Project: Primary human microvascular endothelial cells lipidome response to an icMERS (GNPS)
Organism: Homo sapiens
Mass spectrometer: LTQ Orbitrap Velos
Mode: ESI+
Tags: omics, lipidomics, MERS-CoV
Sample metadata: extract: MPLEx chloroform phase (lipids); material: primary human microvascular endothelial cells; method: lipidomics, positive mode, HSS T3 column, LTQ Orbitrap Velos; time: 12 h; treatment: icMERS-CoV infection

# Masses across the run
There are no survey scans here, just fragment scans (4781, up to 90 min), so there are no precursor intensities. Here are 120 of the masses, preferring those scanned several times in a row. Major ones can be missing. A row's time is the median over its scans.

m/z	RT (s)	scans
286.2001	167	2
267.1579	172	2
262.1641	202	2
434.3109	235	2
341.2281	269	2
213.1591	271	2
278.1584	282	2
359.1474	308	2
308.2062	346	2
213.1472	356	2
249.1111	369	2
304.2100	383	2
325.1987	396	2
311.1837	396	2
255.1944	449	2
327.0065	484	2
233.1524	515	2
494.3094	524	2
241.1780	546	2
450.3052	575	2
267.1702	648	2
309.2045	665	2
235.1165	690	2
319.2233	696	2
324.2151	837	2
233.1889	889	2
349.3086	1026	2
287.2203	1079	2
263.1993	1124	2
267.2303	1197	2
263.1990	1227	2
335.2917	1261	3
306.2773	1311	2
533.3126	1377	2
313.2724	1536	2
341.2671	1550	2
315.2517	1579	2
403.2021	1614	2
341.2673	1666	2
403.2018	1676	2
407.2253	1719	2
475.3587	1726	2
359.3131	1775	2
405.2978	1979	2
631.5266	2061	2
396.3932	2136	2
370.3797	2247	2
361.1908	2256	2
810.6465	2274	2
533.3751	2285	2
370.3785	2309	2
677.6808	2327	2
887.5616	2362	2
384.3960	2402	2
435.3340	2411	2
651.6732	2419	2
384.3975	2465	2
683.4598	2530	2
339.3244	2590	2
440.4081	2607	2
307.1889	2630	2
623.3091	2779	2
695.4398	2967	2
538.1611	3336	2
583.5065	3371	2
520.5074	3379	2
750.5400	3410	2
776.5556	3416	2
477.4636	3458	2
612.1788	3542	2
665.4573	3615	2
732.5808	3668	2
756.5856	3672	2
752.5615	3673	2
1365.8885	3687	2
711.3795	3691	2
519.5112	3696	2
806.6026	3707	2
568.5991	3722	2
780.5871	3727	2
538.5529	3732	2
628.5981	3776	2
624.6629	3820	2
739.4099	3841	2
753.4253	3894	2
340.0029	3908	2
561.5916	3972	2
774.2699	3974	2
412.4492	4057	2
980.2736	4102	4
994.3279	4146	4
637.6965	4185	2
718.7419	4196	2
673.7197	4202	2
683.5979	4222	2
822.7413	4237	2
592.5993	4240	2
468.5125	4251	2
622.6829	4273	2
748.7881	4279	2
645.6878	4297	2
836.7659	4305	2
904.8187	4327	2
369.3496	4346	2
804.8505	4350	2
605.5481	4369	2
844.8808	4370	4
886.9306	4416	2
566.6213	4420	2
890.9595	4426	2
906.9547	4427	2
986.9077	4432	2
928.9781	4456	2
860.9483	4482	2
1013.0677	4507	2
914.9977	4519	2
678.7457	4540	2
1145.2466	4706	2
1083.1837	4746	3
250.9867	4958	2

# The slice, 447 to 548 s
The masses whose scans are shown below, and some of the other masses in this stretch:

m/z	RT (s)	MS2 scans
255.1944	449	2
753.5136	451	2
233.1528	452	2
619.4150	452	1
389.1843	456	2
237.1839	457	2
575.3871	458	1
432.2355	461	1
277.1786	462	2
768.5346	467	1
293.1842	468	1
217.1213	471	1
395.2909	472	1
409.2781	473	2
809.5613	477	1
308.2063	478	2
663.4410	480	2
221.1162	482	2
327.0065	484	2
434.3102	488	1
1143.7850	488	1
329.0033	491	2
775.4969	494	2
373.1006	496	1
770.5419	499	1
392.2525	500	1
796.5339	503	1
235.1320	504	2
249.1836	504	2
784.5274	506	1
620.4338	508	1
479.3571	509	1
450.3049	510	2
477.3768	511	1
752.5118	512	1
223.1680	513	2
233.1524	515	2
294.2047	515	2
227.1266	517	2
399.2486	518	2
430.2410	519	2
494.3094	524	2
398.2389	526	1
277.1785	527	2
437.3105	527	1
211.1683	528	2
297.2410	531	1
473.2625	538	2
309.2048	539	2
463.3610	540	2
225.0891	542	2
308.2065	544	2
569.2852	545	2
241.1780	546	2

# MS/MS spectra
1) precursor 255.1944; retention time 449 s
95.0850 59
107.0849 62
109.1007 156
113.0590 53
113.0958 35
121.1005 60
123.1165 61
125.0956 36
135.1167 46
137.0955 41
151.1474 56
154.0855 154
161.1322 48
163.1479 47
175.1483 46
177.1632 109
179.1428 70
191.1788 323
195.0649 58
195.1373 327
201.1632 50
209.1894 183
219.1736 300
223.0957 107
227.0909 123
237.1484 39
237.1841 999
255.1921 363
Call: Composition C15H27O3+; not identified further.
Peaks: m/z 95.0850 C7H11+; m/z 107.0849 C8H11+; m/z 109.1007 C8H13+; m/z 113.0590 C6H9O2+; m/z 121.1005 C9H13+; m/z 123.1165 C9H15+; m/z 135.1167 C10H15+; m/z 137.0955 C9H13O+; m/z 151.1474 C11H19+; m/z 161.1322 C12H17+; m/z 163.1479 C12H19+ (loss of C3H8O3); m/z 175.1483 C13H19+; m/z 177.1632 C13H21+ (loss of C2H6O3); m/z 179.1428 C12H19O+ (loss of C3H8O2); m/z 191.1788 C14H23+ (loss of CH2O2 + H2O); m/z 195.1373 C12H19O2+ (loss of C3H8O); m/z 201.1632 C15H21+ (loss of 3 H2O); m/z 209.1894 C14H25O+ (loss of CH2O2); m/z 219.1736 C15H23O+ (loss of 2 H2O); m/z 237.1841 C15H25O2+ (loss of H2O); m/z 255.1921 C15H27O3+ precursor

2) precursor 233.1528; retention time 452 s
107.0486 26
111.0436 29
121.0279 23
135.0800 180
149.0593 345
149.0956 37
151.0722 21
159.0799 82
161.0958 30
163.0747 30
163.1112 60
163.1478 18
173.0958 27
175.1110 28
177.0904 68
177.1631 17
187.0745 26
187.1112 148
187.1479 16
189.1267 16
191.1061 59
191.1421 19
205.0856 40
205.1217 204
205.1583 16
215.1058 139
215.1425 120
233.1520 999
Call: Composition C15H21O2+; not identified further.
Peaks: m/z 107.0486 C7H7O+; m/z 111.0436 C6H7O2+; m/z 121.0279 C7H5O2+; m/z 135.0800 C9H11O+ (loss of C6H10O); m/z 149.0593 C9H9O2+ (loss of C6H12); m/z 149.0956 C10H13O+ (loss of C5H8O); m/z 159.0799 C11H11O+ (loss of C4H10O); m/z 161.0958 C11H13O+ (loss of C4H8O); m/z 163.0747 C10H11O2+ (loss of C5H10); m/z 163.1112 C11H15O+ (loss of C4H6O); m/z 163.1478 C12H19+ (loss of C3H2O2); m/z 173.0958 C12H13O+ (loss of C3H8O); m/z 175.1110 C12H15O+ (loss of C3H6O); m/z 177.0904 C11H13O2+ (loss of C4H8); m/z 177.1631 C13H21+ (loss of C2O2); m/z 187.1112 C13H15O+ (loss of C2H6O); m/z 187.1479 C14H19+ (loss of CH2O2); m/z 189.1267 C13H17O+ (loss of C2H4O); m/z 191.1061 C12H15O2+ (loss of C3H6); m/z 191.1421 C13H19O+ (loss of C2H2O); m/z 205.1217 C13H17O2+ (loss of C2H4); m/z 205.1583 C14H21O+ (loss of CO); m/z 215.1425 C15H19O+ (loss of H2O); m/z 233.1520 C15H21O2+ precursor

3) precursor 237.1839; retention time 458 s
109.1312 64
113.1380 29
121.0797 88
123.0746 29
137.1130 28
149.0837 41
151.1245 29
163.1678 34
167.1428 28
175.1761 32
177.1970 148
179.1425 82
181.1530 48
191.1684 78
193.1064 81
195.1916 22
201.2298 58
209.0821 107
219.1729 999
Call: Composition C15H25O2+; not identified further.
Peaks: m/z 179.1425 C12H19O+ (loss of C3H6O); m/z 219.1729 C15H23O+ (loss of H2O)

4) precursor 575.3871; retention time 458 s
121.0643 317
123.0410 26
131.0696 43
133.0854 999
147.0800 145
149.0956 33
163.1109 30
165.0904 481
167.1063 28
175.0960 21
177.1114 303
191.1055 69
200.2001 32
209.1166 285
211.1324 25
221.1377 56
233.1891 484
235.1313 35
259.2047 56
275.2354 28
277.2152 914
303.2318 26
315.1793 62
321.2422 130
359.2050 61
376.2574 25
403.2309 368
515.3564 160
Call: Tentative formulas, best first: C29H55N2O9+ 0.32. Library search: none.

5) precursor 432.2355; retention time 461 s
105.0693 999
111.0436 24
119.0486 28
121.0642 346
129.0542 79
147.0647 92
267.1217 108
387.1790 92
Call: Best ion formula, uncertain: C24H34NO6+.
Peaks: m/z 105.0693 C8H9+; m/z 121.0642 C8H9O+; m/z 129.0542 C6H9O3+; m/z 147.0647 C6H11O4+; m/z 267.1217 C14H19O5+; m/z 387.1790 C22H27O6+ (loss of C2H7N)

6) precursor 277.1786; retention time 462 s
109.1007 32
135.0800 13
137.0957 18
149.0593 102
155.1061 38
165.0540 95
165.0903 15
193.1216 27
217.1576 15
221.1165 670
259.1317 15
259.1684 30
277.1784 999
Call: Composition C17H25O3+; not identified further.
Peaks: m/z 109.1007 C8H13+; m/z 149.0593 C9H9O2+; m/z 155.1061 C9H15O2+; m/z 165.0540 C9H9O3+; m/z 193.1216 C12H17O2+ (loss of C5H8O); m/z 221.1165 C13H17O3+ (loss of C4H8); m/z 259.1684 C17H23O2+ (loss of H2O); m/z 277.1784 C17H25O3+ precursor

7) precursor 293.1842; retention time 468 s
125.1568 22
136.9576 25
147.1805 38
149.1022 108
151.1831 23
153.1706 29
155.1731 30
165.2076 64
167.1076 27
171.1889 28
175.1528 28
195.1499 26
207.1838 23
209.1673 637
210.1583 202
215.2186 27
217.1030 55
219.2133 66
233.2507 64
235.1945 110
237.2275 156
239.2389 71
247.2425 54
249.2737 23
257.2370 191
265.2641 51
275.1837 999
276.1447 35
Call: Best ion formula, uncertain: C16H25N2O3+.

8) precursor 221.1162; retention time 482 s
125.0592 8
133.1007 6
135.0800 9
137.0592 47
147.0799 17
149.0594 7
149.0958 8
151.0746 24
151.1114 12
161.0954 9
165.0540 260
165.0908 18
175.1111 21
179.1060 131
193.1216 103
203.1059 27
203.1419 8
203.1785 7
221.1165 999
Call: Composition C13H17O3+; not identified further.
Peaks: m/z 137.0592 C8H9O2+ (loss of C5H8O); m/z 147.0799 C10H11O+ (loss of C3H6O2); m/z 151.0746 C9H11O2+ (loss of C4H6O); m/z 151.1114 C10H15O+ (loss of C3H2O2); m/z 165.0540 C9H9O3+ (loss of C4H8); m/z 165.0908 C10H13O2+ (loss of C3H4O); m/z 175.1111 C12H15O+ (loss of CH2O2); m/z 179.1060 C11H15O2+ (loss of C2H2O); m/z 193.1216 C12H17O2+ (loss of CO); m/z 203.1059 C13H15O2+ (loss of H2O); m/z 221.1165 C13H17O3+ precursor

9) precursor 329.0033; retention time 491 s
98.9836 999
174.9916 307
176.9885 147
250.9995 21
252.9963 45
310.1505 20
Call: Ion C10H14KN2O4S2+, likely [M+K]+ of C10H14N2O4S2; structure open. Likely class: Benzene and substituted derivatives.
Peaks: m/z 98.9836 C2H4KO2+; m/z 176.9885 C6H6KN2S+

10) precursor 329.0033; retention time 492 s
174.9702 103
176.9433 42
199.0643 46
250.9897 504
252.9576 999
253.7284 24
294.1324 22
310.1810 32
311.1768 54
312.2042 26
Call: Composition C10H14KN2O4S2+; not identified further. This scan alone may not settle the call. Much of the strong signal is not assigned to this ion.

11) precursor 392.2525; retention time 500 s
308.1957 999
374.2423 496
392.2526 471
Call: Ion C21H34N3O4+, likely [M+H]+ of C21H33N3O4; structure open. Likely class: Benzene and substituted derivatives.
Possible structures for C21H33N3O4 [M+H]+ (probability): CC(C)(C)C(=O)Nc1cc(NC(=O)C(C)(C)C)c(O)c(NC(=O)C(C)(C)C)c1 (in silico), p=0.04; CC(C)CC(=O)Nc1cc(NC(=O)CC(C)C)c(O)c(NC(=O)CC(C)C)c1 (in silico), p=0.04; CCCCC(=O)Nc1cc(NC(=O)CCCC)c(O)c(NC(=O)CCCC)c1 (in silico), p=0.03; none of these, p=0.89
Peaks: m/z 308.1957 C16H26N3O3+ (loss of C5H8O); m/z 374.2423 C21H32N3O3+ (loss of H2O); m/z 392.2526 C21H34N3O4+ precursor

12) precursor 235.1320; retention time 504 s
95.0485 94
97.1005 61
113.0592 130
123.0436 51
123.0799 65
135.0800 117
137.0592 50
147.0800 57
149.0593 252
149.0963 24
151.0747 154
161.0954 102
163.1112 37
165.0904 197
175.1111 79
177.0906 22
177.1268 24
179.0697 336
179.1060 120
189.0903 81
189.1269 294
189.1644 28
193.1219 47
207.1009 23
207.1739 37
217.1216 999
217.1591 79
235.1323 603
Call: Ion C14H19O3+, likely [M+H]+ of C14H18O3; structure open.
Possible structures for C14H18O3 [M+H]+ (probability): CCOc1ccc(C2(C(=O)O)CC2(C)C)cc1, p=0.06; 3-(4-ethoxyphenyl)-4-methylpent-2-enoic acid, CCOc1ccc(C(=CC(=O)O)C(C)C)cc1, p=0.04; none of these, p=0.90
Peaks: m/z 95.0485 C6H7O+; m/z 97.1005 C7H13+; m/z 113.0592 C6H9O2+; m/z 123.0436 C7H7O2+; m/z 123.0799 C8H11O+; m/z 135.0800 C9H11O+; m/z 137.0592 C8H9O2+ (loss of C6H10O); m/z 147.0800 C10H11O+ (loss of C4H8O2); m/z 149.0593 C9H9O2+ (loss of C5H10O); m/z 151.0747 C9H11O2+ (loss of C5H8O); m/z 161.0954 C11H13O+ (loss of C3H6O2); m/z 165.0904 C10H13O2+ (loss of C4H6O); m/z 175.1111 C12H15O+ (loss of C2H4O2); m/z 179.0697 C10H11O3+ (loss of C4H8); m/z 179.1060 C11H15O2+ (loss of C3H4O); m/z 189.0903 C12H13O2+ (loss of C2H6O); m/z 189.1269 C13H17O+ (loss of CH2O2); m/z 193.1219 C12H17O2+ (loss of C2H2O); m/z 217.1216 C14H17O2+ (loss of H2O); m/z 235.1323 C14H19O3+ precursor

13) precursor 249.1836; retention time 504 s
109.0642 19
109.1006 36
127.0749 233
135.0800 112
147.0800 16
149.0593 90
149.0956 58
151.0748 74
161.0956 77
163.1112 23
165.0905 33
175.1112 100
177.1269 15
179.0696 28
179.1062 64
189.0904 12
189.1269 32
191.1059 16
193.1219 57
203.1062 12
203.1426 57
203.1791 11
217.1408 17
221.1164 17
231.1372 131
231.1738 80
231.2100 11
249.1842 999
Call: Ion C16H25O2+, likely [M+H]+ of C16H24O2; structure open.
Peaks: m/z 109.0642 C7H9O+; m/z 109.1006 C8H13+; m/z 127.0749 C7H11O2+; m/z 135.0800 C9H11O+; m/z 147.0800 C10H11O+; m/z 149.0593 C9H9O2+; m/z 149.0956 C10H13O+; m/z 151.0748 C9H11O2+ (loss of C7H14); m/z 161.0956 C11H13O+ (loss of C5H12O); m/z 163.1112 C11H15O+ (loss of C5H10O); m/z 165.0905 C10H13O2+ (loss of C6H12); m/z 175.1112 C12H15O+ (loss of C4H10O); m/z 177.1269 C12H17O+ (loss of C4H8O); m/z 179.1062 C11H15O2+ (loss of C5H10); m/z 189.1269 C13H17O+ (loss of C3H8O); m/z 191.1059 C12H15O2+ (loss of C4H10); m/z 193.1219 C12H17O2+ (loss of C4H8); m/z 203.1426 C14H19O+ (loss of C2H6O); m/z 203.1791 C15H23+ (loss of CH2O2); m/z 231.1738 C16H23O+ (loss of H2O); m/z 249.1842 C16H25O2+ precursor

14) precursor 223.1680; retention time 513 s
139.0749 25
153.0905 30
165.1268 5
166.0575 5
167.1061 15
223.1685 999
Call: Ion C14H23O2+, likely [M+H]+ of C14H22O2; structure open.
Peaks: m/z 139.0749 C8H11O2+ (loss of C6H12); m/z 153.0905 C9H13O2+ (loss of C5H10); m/z 165.1268 C11H17O+ (loss of C3H6O); m/z 167.1061 C10H15O2+ (loss of C4H8); m/z 223.1685 C14H23O2+ precursor

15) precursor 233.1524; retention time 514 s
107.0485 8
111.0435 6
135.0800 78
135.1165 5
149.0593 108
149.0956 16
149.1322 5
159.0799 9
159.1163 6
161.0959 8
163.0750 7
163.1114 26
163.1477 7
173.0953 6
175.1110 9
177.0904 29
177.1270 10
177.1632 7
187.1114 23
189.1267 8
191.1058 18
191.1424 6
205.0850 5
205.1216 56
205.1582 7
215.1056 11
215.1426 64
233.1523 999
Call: Composition C15H21O2+; not identified further.
Peaks: m/z 107.0485 C7H7O+; m/z 111.0435 C6H7O2+; m/z 135.0800 C9H11O+ (loss of C6H10O); m/z 135.1165 C10H15+ (loss of C5H6O2); m/z 149.0593 C9H9O2+ (loss of C6H12); m/z 149.0956 C10H13O+ (loss of C5H8O); m/z 149.1322 C11H17+ (loss of C4H4O2); m/z 159.0799 C11H11O+ (loss of C4H10O); m/z 159.1163 C12H15+ (loss of C3H6O2); m/z 161.0959 C11H13O+ (loss of C4H8O); m/z 163.0750 C10H11O2+ (loss of C5H10); m/z 163.1114 C11H15O+ (loss of C4H6O); m/z 163.1477 C12H19+ (loss of C3H2O2); m/z 173.0953 C12H13O+ (loss of C3H8O); m/z 175.1110 C12H15O+ (loss of C3H6O); m/z 177.0904 C11H13O2+ (loss of C4H8); m/z 177.1270 C12H17O+ (loss of C3H4O); m/z 177.1632 C13H21+ (loss of C2O2); m/z 187.1114 C13H15O+ (loss of C2H6O); m/z 189.1267 C13H17O+ (loss of C2H4O); m/z 191.1058 C12H15O2+ (loss of C3H6); m/z 191.1424 C13H19O+ (loss of C2H2O); m/z 205.1216 C13H17O2+ (loss of C2H4); m/z 205.1582 C14H21O+ (loss of CO); m/z 215.1426 C15H19O+ (loss of H2O); m/z 233.1523 C15H21O2+ precursor

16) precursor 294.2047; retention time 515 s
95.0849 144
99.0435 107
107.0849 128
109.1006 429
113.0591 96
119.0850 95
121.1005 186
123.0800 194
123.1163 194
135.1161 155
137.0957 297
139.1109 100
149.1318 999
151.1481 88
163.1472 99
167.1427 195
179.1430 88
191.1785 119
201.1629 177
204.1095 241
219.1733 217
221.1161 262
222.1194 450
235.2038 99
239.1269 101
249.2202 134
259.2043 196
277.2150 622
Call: Composition C17H28NO3+; not identified further.
Peaks: m/z 95.0849 C7H11+; m/z 99.0435 C5H7O2+; m/z 107.0849 C8H11+; m/z 109.1006 C8H13+; m/z 113.0591 C6H9O2+; m/z 119.0850 C9H11+; m/z 121.1005 C9H13+; m/z 123.0800 C8H11O+; m/z 123.1163 C9H15+; m/z 135.1161 C10H15+; m/z 137.0957 C9H13O+; m/z 139.1109 C9H15O+; m/z 149.1318 C11H17+; m/z 151.1481 C11H19+; m/z 163.1472 C12H19+; m/z 167.1427 C11H19O+; m/z 179.1430 C12H19O+; m/z 191.1785 C14H23+; m/z 201.1629 C15H21+ (loss of C2H7NO3); m/z 219.1733 C15H23O+ (loss of C2H5NO2); m/z 221.1161 C13H17O3+ (loss of C4H11N); m/z 235.2038 C16H27O+ (loss of CHNO2)

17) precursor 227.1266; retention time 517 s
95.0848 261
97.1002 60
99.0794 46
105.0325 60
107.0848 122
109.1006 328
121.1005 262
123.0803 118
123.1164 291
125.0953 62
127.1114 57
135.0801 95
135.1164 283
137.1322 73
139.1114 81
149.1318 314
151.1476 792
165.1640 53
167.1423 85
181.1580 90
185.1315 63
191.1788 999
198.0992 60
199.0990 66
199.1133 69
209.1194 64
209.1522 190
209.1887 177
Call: Ion C12H19O4+, likely [M+H]+ of C12H18O4; structure open.
Peaks: m/z 95.0848 C7H11+; m/z 97.1002 C7H13+; m/z 99.0794 C6H11O+; m/z 105.0325 C7H5O+; m/z 107.0848 C8H11+; m/z 109.1006 C8H13+; m/z 121.1005 C9H13+; m/z 123.0803 C8H11O+; m/z 123.1164 C9H15+; m/z 125.0953 C8H13O+; m/z 127.1114 C8H15O+; m/z 135.0801 C9H11O+ (loss of C3H8O3); m/z 135.1164 C10H15+ (loss of C2H4O4); m/z 137.1322 C10H17+ (loss of C2H2O4); m/z 139.1114 C9H15O+ (loss of C3H4O3); m/z 149.1318 C11H17+ (loss of CH2O4)

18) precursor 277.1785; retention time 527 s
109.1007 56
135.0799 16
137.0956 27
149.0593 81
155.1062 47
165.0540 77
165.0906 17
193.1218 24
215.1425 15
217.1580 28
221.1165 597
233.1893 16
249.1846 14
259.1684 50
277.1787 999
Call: Composition C17H25O3+; not identified further.
Peaks: m/z 109.1007 C8H13+; m/z 137.0956 C9H13O+; m/z 149.0593 C9H9O2+; m/z 155.1062 C9H15O2+; m/z 165.0540 C9H9O3+; m/z 217.1580 C15H21O+ (loss of C2H4O2); m/z 221.1165 C13H17O3+ (loss of C4H8); m/z 259.1684 C17H23O2+ (loss of H2O); m/z 277.1787 C17H25O3+ precursor

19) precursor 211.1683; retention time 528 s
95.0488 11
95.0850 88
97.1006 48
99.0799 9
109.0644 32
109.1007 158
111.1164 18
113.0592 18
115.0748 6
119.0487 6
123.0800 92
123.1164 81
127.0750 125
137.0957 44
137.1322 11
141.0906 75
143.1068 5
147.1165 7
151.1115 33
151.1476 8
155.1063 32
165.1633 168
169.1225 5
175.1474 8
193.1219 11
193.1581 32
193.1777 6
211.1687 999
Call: Ion C13H23O2+, likely [M+H]+ of C13H22O2; structure open.
Possible structures for C13H22O2 [M+H]+ (probability): 2-heptyl-3,4-dimethyl-2H-furan-5-one, CCCCCCCC1OC(=O)C(C)=C1C, p=0.17; 5-methyl-3-(5-methylheptyl)furan-2(5H)-one, CCC(C)CCCCC1=CC(C)OC1=O, p=0.04; 3-nonylideneoxolan-2-one, CCCCCCCCC=C1CCOC1=O, p=0.03; none of these, p=0.76
Peaks: m/z 95.0488 C6H7O+; m/z 95.0850 C7H11+; m/z 97.1006 C7H13+; m/z 99.0799 C6H11O+; m/z 109.0644 C7H9O+; m/z 109.1007 C8H13+; m/z 111.1164 C8H15+; m/z 113.0592 C6H9O2+ (loss of C7H14); m/z 123.0800 C8H11O+ (loss of C5H12O); m/z 123.1164 C9H15+ (loss of C4H8O2); m/z 127.0750 C7H11O2+ (loss of C6H12); m/z 137.0957 C9H13O+ (loss of C4H10O); m/z 137.1322 C10H17+ (loss of C3H6O2); m/z 141.0906 C8H13O2+ (loss of C5H10); m/z 147.1165 C11H15+; m/z 151.1115 C10H15O+ (loss of C3H8O); m/z 151.1476 C11H19+ (loss of C2H4O2); m/z 155.1063 C9H15O2+ (loss of C4H8); m/z 165.1633 C12H21+ (loss of CH2O2); m/z 175.1474 C13H19+ (loss of 2 H2O); m/z 193.1581 C13H21O+ (loss of H2O); m/z 211.1687 C13H23O2+ precursor

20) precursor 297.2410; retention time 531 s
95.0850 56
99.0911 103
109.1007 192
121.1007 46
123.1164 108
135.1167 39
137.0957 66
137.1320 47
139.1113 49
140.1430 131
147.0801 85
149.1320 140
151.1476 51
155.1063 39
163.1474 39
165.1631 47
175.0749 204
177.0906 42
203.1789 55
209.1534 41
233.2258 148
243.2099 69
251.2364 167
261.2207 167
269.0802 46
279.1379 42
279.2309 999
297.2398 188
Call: Composition C18H33O3+; not identified further.
Peaks: m/z 95.0850 C7H11+; m/z 109.1007 C8H13+; m/z 121.1007 C9H13+; m/z 123.1164 C9H15+; m/z 137.0957 C9H13O+; m/z 137.1320 C10H17+; m/z 139.1113 C9H15O+; m/z 147.0801 C10H11O+; m/z 149.1320 C11H17+; m/z 151.1476 C11H19+; m/z 165.1631 C12H21+; m/z 203.1789 C15H23+; m/z 209.1534 C13H21O2+ (loss of C5H12O); m/z 233.2258 C17H29+ (loss of CH2O2 + H2O); m/z 243.2099 C18H27+ (loss of 3 H2O); m/z 251.2364 C17H31O+ (loss of CH2O2); m/z 261.2207 C18H29O+ (loss of 2 H2O); m/z 279.2309 C18H31O2+ (loss of H2O); m/z 297.2398 C18H33O3+ precursor

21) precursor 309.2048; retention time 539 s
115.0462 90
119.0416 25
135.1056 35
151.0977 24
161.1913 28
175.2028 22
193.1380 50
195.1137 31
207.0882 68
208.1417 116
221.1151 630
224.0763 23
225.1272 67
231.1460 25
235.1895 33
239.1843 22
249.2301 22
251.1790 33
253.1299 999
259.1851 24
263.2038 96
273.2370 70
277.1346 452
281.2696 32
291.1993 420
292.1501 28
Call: Composition C18H29O4+; not identified further. This scan alone may not settle the call. Much of the strong signal is not assigned to this ion.

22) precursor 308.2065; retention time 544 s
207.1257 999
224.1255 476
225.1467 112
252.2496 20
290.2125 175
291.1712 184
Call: Tentative formulas, best first: C14H30NO6+ 0.20. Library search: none.

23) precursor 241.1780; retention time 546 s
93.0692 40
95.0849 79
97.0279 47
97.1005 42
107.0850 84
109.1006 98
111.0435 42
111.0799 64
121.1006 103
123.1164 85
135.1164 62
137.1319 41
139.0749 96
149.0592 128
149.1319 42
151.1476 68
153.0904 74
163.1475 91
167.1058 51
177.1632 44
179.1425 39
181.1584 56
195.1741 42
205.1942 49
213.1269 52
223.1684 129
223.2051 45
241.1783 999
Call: Composition C14H25O3+; not identified further.
Peaks: m/z 93.0692 C7H9+; m/z 95.0849 C7H11+; m/z 97.0279 C5H5O2+; m/z 97.1005 C7H13+; m/z 107.0850 C8H11+; m/z 109.1006 C8H13+; m/z 111.0435 C6H7O2+; m/z 111.0799 C7H11O+; m/z 121.1006 C9H13+; m/z 123.1164 C9H15+; m/z 135.1164 C10H15+; m/z 137.1319 C10H17+; m/z 139.0749 C8H11O2+; m/z 149.1319 C11H17+ (loss of C3H8O3); m/z 151.1476 C11H19+ (loss of C3H6O3); m/z 153.0904 C9H13O2+ (loss of C5H12O); m/z 163.1475 C12H19+ (loss of C2H6O3); m/z 167.1058 C10H15O2+ (loss of C4H10O); m/z 177.1632 C13H21+ (loss of CH2O2 + H2O); m/z 179.1425 C12H19O+ (loss of C2H6O2); m/z 181.1584 C12H21O+ (loss of C2H4O2); m/z 195.1741 C13H23O+ (loss of CH2O2); m/z 223.1684 C14H23O2+ (loss of H2O); m/z 241.1783 C14H25O3+ precursor

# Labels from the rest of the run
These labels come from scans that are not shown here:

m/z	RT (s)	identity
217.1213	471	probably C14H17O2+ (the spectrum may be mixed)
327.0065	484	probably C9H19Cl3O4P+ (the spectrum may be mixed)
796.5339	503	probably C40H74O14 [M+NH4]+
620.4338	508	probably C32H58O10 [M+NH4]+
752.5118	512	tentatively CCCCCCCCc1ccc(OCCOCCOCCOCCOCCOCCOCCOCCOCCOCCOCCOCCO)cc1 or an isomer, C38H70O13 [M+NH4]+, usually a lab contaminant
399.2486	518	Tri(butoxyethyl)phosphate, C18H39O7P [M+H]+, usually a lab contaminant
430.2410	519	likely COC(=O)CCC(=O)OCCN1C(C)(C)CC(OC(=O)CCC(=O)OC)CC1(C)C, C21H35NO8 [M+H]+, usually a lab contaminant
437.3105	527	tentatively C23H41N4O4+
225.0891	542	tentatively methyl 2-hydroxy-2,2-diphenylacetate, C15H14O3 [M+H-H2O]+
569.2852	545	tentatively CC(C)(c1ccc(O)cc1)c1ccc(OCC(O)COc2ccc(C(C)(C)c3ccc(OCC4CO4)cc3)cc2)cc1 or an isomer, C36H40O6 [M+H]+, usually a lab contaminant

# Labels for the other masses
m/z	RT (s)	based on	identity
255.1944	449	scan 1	C15H27O3+
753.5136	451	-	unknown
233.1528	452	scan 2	C15H21O2+
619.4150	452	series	probably a PEG-type polymer or detergent, one of a series 44.026 Da apart in neutral mass
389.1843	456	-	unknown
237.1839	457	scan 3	C15H25O2+
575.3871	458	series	probably a PEG-type polymer or detergent, one of a series 44.026 Da apart in neutral mass
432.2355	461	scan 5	tentatively C24H34NO6+
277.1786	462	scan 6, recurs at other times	C17H25O3+ (perhaps background, or a peak's tail)
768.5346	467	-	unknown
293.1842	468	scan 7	tentatively C16H25N2O3+
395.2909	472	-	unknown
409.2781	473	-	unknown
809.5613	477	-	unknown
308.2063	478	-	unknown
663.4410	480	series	probably a PEG-type polymer or detergent, one of a series 44.026 Da apart in neutral mass
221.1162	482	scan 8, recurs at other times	C13H17O3+ (perhaps background, or a peak's tail)
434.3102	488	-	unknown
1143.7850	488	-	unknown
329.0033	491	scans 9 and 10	probably C10H14N2O4S2 [M+K]+
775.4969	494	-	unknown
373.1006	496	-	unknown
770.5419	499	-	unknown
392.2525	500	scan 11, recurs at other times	probably C21H33N3O4 [M+H]+ (perhaps background, or a peak's tail)
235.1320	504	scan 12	probably C14H18O3 [M+H]+
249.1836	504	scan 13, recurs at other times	probably C16H24O2 [M+H]+ (perhaps background, or a peak's tail)
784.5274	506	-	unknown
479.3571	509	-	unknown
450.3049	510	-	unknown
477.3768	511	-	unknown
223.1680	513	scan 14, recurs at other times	probably C14H22O2 [M+H]+ (perhaps background, or a peak's tail)
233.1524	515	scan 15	C15H21O2+
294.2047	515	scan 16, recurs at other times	C17H28NO3+ (perhaps background, or a peak's tail)
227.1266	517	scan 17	probably C12H18O4 [M+H]+
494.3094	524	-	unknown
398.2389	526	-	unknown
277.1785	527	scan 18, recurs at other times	C17H25O3+ (perhaps background, or a peak's tail)
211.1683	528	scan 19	probably C13H22O2 [M+H]+
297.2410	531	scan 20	C18H33O3+
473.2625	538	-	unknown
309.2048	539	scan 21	probably C18H29O4+ (the spectrum may be mixed)
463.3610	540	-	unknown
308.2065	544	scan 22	unknown
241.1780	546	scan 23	C14H25O3+